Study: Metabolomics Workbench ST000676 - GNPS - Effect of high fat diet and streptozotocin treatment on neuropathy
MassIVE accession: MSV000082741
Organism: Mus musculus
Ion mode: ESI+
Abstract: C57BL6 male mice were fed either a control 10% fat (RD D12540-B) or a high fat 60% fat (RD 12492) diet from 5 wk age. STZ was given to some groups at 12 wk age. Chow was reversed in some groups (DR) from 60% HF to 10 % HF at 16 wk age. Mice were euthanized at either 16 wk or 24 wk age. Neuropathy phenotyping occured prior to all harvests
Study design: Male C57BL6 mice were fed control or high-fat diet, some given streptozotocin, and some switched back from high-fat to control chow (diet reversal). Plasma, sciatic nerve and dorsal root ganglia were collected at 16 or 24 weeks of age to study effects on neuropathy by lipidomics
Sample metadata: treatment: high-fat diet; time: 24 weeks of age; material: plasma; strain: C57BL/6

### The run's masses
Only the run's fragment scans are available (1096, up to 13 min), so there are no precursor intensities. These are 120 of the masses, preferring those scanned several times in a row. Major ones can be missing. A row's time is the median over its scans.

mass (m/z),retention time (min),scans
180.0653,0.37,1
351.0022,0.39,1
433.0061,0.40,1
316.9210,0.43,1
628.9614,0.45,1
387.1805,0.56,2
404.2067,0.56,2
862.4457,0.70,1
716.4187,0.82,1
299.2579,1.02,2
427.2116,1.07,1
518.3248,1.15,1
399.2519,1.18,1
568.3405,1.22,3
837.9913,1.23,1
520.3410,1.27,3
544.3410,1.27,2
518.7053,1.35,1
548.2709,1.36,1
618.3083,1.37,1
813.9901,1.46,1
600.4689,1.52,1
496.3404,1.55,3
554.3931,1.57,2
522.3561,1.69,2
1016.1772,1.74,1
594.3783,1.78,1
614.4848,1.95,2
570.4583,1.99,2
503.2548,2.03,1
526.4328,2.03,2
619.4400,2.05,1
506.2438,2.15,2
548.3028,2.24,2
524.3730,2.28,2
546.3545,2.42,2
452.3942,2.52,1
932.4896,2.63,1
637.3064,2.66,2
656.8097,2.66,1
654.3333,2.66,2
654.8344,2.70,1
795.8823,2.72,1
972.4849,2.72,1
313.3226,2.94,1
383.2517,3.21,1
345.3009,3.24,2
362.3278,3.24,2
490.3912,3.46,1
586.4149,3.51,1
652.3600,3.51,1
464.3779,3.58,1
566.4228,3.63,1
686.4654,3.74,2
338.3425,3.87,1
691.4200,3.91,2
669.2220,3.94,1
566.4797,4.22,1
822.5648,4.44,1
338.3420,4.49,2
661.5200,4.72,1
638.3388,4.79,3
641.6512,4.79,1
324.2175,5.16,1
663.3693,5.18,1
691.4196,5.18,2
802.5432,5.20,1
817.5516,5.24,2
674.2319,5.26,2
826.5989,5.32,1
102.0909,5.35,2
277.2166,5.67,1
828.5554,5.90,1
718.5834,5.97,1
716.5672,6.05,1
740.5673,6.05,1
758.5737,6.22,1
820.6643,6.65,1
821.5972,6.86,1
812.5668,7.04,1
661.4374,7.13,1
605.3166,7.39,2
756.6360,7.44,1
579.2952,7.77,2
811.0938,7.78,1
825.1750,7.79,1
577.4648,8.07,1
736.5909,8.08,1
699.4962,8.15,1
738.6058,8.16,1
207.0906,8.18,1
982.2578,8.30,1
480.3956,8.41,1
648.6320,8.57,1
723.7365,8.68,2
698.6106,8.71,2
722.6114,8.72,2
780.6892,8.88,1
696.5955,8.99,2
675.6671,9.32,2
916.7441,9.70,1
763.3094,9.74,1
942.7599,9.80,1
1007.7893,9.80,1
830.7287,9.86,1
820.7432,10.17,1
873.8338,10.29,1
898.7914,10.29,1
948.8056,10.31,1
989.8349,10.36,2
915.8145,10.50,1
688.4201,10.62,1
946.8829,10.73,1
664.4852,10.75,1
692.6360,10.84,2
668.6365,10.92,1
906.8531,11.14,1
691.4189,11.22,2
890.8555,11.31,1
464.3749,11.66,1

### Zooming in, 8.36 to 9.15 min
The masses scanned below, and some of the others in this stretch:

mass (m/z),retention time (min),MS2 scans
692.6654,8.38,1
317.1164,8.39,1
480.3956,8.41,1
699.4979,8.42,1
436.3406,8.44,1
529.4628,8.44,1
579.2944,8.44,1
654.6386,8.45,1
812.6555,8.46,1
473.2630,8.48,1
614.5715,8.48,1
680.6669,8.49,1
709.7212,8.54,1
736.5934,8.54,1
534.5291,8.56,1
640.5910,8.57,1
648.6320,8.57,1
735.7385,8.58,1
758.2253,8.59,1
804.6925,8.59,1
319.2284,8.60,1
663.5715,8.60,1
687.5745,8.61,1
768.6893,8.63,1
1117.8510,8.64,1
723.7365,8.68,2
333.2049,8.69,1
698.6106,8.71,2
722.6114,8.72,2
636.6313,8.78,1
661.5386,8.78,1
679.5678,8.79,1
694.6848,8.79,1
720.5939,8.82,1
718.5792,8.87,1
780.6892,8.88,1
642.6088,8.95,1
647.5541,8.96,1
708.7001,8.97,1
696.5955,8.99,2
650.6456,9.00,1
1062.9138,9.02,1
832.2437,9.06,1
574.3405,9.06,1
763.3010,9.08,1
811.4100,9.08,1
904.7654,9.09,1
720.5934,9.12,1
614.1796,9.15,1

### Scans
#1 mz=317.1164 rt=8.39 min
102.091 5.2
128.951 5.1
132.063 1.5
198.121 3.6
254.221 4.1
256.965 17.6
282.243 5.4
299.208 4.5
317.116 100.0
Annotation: Ion formula probably C16H22KO4+. Another ion of the same compound would help confirm this.

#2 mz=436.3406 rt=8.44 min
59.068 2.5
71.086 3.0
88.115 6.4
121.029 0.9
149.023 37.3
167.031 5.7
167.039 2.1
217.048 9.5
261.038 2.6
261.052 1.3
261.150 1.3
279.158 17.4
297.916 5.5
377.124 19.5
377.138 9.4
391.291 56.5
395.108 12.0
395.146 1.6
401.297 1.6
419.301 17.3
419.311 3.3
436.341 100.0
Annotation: Ion formula probably C26H46NO4+. A better scan would help confirm this.

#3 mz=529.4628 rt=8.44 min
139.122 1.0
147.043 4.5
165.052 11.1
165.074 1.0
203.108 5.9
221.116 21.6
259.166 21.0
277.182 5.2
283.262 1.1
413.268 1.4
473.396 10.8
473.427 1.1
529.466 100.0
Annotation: [M+H]+ of C35H60O3; a weak lead is CCCCCCCCCCCCCCCCCCOC(=O)C=Cc1cc(C(C)(C)C)c(O)c(C(C)(C)C)c1 or something close to it. Confidence 0.67.
Peak assignments:
147.043 C9H7O2+
203.108 C13H15O2+
221.116 C13H17O3+
259.166 C17H23O2+
277.182 C17H25O3+
283.262 C18H35O2+
473.396 C31H53O3+ loss of C4H8
529.466 C35H61O3+ precursor

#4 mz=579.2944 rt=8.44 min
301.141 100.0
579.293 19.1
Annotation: Ion formula probably C32H44NaO8+. A better scan would help confirm this. Confidence 0.86.

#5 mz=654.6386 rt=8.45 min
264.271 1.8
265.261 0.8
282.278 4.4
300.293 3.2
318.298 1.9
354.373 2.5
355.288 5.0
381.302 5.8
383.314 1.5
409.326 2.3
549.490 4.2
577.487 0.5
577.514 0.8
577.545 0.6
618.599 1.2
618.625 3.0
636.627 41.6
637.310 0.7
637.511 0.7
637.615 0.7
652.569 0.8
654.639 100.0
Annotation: Tentatively the lipid Cer 41:0;O3 (C41H83NO4, [M+H]+). Confidence 0.67.
Peak assignments:
282.278 C18H36NO+
318.298 C18H40NO3+
354.373 C23H48NO+
636.627 C41H82NO3+ loss of H2O
654.639 C41H84NO4+ precursor

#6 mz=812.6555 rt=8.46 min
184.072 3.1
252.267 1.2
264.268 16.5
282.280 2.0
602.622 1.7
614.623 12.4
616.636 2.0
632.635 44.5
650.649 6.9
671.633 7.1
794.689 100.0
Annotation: Composition C47H91NO7P+; not identified further. A better scan would help confirm this.

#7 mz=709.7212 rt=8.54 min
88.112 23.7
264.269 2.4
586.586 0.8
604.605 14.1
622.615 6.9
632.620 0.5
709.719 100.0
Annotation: Fragments with one fitting formula: 88.112 C5H14N+. Tentative formulas, best first: C45H93N2O3+, score 0.16.

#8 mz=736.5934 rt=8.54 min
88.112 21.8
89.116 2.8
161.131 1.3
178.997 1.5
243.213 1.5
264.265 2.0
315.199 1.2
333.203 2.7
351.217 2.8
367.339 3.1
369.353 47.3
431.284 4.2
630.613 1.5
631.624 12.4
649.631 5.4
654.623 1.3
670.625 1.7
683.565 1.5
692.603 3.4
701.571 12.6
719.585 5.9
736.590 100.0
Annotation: Ion formula probably C47H78NO5+. Confidence 0.62.
Peak assignments:
333.203 C20H29O4+
351.217 C20H31O5+
367.339 C27H43+
369.353 C27H45+
692.603 C46H78NO3+ loss of CO2
736.590 C47H78NO5+ precursor

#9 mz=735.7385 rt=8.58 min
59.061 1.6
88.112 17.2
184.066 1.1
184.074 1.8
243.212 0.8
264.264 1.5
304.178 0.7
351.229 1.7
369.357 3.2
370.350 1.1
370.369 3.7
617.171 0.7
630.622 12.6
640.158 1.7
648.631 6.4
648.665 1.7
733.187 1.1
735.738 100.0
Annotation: Fragments with one fitting formula: 88.112 C5H14N+, 59.061 C2H7N2+. Tentative formulas, best first: C47H95N2O3+, score 0.14.

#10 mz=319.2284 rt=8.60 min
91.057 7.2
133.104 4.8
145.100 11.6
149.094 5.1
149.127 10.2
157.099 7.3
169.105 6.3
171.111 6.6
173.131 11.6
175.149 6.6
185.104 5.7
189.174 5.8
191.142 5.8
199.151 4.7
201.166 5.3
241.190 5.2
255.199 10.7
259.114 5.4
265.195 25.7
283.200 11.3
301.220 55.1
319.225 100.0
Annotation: Composition C20H31O3+; not identified further.

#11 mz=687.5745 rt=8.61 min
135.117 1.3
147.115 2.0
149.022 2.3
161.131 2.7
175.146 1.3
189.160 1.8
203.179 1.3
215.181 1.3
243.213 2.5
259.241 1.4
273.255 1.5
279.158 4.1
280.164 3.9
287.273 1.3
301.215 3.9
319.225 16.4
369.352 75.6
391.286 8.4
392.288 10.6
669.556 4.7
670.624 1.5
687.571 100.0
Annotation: Likely formula C47H74O3 ([M+H]+, ion C47H75O3+). Confidence 0.90. Likely class: Steroids and steroid derivatives.
Peak assignments:
301.215 C20H29O2+
319.225 C20H31O3+
369.352 C27H45+
669.556 C47H73O2+ loss of H2O
687.571 C47H75O3+ precursor

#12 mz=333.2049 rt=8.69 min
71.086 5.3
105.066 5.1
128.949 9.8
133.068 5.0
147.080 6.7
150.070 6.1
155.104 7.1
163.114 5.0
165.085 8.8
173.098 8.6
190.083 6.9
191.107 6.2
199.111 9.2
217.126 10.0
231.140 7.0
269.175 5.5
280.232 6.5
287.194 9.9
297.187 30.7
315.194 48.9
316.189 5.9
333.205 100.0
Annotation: Ion formula probably C20H29O4+. Confidence 0.53.
Peak assignments:
71.086 C5H11+
147.080 C10H11O+
191.107 C12H15O2+
199.111 C14H15O+
269.175 C15H25O4+ loss of C5H4
297.187 C20H25O2+ loss of 2 H2O
315.194 C20H27O3+ loss of H2O
333.205 C20H29O4+ precursor

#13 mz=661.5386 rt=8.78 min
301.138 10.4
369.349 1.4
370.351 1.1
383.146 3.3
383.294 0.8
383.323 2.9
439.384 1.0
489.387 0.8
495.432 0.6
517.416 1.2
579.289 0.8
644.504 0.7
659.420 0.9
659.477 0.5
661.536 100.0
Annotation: Tentatively the lipid HexCer 30:1;O2 (C36H69NO8, [M+NH4]+). A better scan would help confirm this. Confidence 0.59.
Peak assignments:
301.138 C13H21N2O6+
369.349 C22H45N2O2+
383.323 C22H43N2O3+
439.384 C26H51N2O3+
489.387 C26H53N2O6+
517.416 C28H57N2O6+
644.504 C36H70NO8+ loss of NH3
661.536 C36H73N2O8+ precursor

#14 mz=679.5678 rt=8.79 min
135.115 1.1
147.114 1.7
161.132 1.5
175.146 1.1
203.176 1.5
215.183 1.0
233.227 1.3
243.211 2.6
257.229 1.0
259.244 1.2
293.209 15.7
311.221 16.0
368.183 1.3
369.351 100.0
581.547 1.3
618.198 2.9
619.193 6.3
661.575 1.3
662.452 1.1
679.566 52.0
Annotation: Composition C45H75O4+; not identified further. Confidence 0.98.
Peak assignments:
293.209 C18H29O3+
311.221 C18H31O4+
369.351 C27H45+
679.566 C45H75O4+ precursor

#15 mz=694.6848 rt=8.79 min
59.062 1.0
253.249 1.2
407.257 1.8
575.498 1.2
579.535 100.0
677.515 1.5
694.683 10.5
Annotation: Reads as inorganic or metal-containing ion. Confidence 0.80.

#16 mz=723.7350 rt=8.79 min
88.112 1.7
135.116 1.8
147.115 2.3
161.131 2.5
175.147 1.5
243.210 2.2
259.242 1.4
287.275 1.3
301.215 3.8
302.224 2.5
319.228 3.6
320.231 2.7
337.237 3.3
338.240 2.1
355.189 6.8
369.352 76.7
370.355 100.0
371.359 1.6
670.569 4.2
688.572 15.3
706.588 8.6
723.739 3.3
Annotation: Tentative formulas, best first: C46H95N2O3+, score 0.47.

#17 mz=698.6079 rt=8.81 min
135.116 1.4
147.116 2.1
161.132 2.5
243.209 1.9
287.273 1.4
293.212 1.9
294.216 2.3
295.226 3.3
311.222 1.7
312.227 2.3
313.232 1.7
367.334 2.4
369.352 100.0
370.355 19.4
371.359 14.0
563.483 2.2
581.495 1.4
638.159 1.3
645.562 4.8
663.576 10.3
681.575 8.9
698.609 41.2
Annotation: Likely formula C45H76O4 ([M+NH4]+, ion C45H80NO4+). Confidence 0.93. Likely class: Steroids and steroid derivatives.
Peak assignments:
369.352 C27H45+
645.562 C45H73O2+ loss of 2 H2O + NH3
663.576 C45H75O3+ loss of H2O + NH3
681.575 C45H77O4+ loss of NH3
698.609 C45H80NO4+ precursor

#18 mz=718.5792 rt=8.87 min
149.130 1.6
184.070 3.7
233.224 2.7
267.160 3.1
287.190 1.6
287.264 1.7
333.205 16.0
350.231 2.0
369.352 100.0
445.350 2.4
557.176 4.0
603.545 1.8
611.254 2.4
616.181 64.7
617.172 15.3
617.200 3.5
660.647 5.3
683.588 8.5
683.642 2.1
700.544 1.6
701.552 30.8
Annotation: Likely formula C47H72O4 ([M+NH4]+, ion C47H76NO4+). A better scan would help confirm this. Confidence 0.90.
Peak assignments:
333.205 C20H29O4+
369.352 C27H45+
701.552 C47H73O4+ loss of NH3
Ranked candidates for C47H72O4 [M+NH4]+:
CCCCC1CCC(c2ccc(OC(=O)CCC(=O)OC3CCC4(C)C(=CCC5C4CCC4(C)C(C(C)CCCC(C)C)CCC54)C3)cc2)CC1 (0.12)
CC(C)CCCC(C)C1CCC2C3CC=C4CC(OC(=O)CCCC=CCC5C=CC(=O)C5=CC=CCCCCCO)CCC4(C)C3CCC12C (in silico) (0.04)
other (0.84)

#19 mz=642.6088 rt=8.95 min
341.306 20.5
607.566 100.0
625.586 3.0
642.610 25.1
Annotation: Ion formula probably C39H80NO5+.
Peak assignments:
341.306 C21H41O3+
607.566 C39H75O4+ loss of H2O + NH3

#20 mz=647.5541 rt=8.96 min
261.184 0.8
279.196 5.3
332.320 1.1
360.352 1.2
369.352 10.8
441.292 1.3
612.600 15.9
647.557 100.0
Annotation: Composition C39H76NaO5+; not identified further. Confidence 0.95. Likely class: Glycerolipids. Another ion of the same compound would help confirm this.
Peak assignments:
279.196 C17H27O3+
647.557 C39H76NaO5+ precursor

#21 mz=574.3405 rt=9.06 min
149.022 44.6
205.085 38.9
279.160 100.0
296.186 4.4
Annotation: Ion formula probably C32H48NO8+. Another ion of the same compound would help confirm this. Confidence 0.90.
Peak assignments:
149.022 C8H5O3+
205.085 C12H13O3+
279.160 C16H23O4+
296.186 C16H26NO4+

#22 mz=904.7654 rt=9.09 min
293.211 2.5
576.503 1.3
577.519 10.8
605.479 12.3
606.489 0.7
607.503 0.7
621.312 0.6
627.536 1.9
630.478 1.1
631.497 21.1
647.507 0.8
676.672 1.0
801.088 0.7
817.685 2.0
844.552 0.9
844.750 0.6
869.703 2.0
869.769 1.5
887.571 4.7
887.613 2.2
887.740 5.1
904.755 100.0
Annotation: Ion formula probably C55H102NO8+.
Peak assignments:
293.211 C18H29O3+
576.503 C36H66NO4+
577.519 C37H69O4+
605.479 C37H65O6+
627.536 C41H71O4+
631.497 C39H67O6+
676.672 C48H86N+
817.685 C51H93O7+ loss of C4H9NO
887.740 C55H99O8+ loss of NH3
904.755 C55H102NO8+ precursor

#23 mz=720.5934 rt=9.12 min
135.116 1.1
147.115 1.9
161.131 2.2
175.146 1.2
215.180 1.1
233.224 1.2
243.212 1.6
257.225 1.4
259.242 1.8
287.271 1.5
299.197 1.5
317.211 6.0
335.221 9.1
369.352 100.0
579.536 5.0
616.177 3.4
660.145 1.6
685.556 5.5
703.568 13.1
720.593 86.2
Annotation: [M+NH4]+ of C47H74O4; best candidate, uncertain: CCCCCC(O)C=CC1C(=O)C=CC1CC=CCCCC(=O)OC1CCC2(C)C(=CCC3C2CCC2(C)C(C(C)CCCC(C)C)CCC32)C1. Confidence 0.62.
Peak assignments:
317.211 C20H29O3+
335.221 C20H31O4+
369.352 C27H45+
579.536 C37H71O4+
685.556 C47H73O3+ loss of H2O + NH3
703.568 C47H75O4+ loss of NH3
720.593 C47H78NO4+ precursor
Ranked candidates for C47H74O4 [M+NH4]+:
CCCCCC(O)C=CC1C(=O)C=CC1CC=CCCCC(=O)OC1CCC2(C)C(=CCC3C2CCC2(C)C(C(C)CCCC(C)C)CCC32)C1 (0.62)
other (0.38)

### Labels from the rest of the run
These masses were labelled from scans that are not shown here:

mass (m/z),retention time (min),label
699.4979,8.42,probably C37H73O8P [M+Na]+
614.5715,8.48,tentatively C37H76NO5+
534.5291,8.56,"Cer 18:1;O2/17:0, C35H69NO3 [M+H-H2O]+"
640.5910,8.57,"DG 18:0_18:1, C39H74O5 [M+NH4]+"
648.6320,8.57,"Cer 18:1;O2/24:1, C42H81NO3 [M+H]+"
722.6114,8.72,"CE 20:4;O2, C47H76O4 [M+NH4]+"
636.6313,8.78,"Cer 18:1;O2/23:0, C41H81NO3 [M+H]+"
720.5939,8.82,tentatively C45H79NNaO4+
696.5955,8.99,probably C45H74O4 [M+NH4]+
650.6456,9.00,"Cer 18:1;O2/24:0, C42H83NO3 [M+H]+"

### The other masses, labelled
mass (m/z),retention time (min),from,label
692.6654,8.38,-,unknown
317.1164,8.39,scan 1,tentatively C16H22KO4+
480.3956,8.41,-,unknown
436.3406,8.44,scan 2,tentatively C26H46NO4+
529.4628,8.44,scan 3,"tentatively CCCCCCCCCCCCCCCCCCOC(=O)C=Cc1cc(C(C)(C)C)c(O)c(C(C)(C)C)c1 or an isomer, C35H60O3 [M+H]+, usually a lab contaminant"
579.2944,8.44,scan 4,tentatively C32H44NaO8+
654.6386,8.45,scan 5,"tentatively Cer 41:0;O3, C41H83NO4 [M+H]+"
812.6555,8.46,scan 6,probably C47H91NO7P+
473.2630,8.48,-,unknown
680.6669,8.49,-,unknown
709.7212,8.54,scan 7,unknown
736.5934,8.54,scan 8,tentatively C47H78NO5+
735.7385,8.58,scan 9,unknown
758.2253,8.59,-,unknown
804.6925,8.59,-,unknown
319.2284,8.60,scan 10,probably C20H31O3+
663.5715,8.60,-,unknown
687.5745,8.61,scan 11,probably C47H74O3 [M+H]+
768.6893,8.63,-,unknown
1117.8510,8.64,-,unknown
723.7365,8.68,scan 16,unknown
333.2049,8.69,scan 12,tentatively C20H29O4+
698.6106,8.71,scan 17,probably C45H76O4 [M+NH4]+
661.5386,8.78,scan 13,"tentatively HexCer 30:1;O2, C36H69NO8 [M+NH4]+"
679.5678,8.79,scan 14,C45H75O4+
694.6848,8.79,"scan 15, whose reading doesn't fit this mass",unknown
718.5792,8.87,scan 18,probably C47H72O4 [M+NH4]+
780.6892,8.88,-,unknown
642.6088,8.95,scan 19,tentatively C39H80NO5+
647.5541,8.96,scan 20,probably C39H76NaO5+
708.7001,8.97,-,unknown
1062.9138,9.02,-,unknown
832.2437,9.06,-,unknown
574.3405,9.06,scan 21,tentatively C32H48NO8+
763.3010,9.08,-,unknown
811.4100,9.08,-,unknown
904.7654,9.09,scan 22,tentatively C55H102NO8+
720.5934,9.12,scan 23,"tentatively CCCCCC(O)C=CC1C(=O)C=CC1CC=CCCCC(=O)OC1CCC2(C)C(=CCC3C2CCC2(C)C(C(C)CCCC(C)C)CCC32)C1, C47H74O4 [M+NH4]+"
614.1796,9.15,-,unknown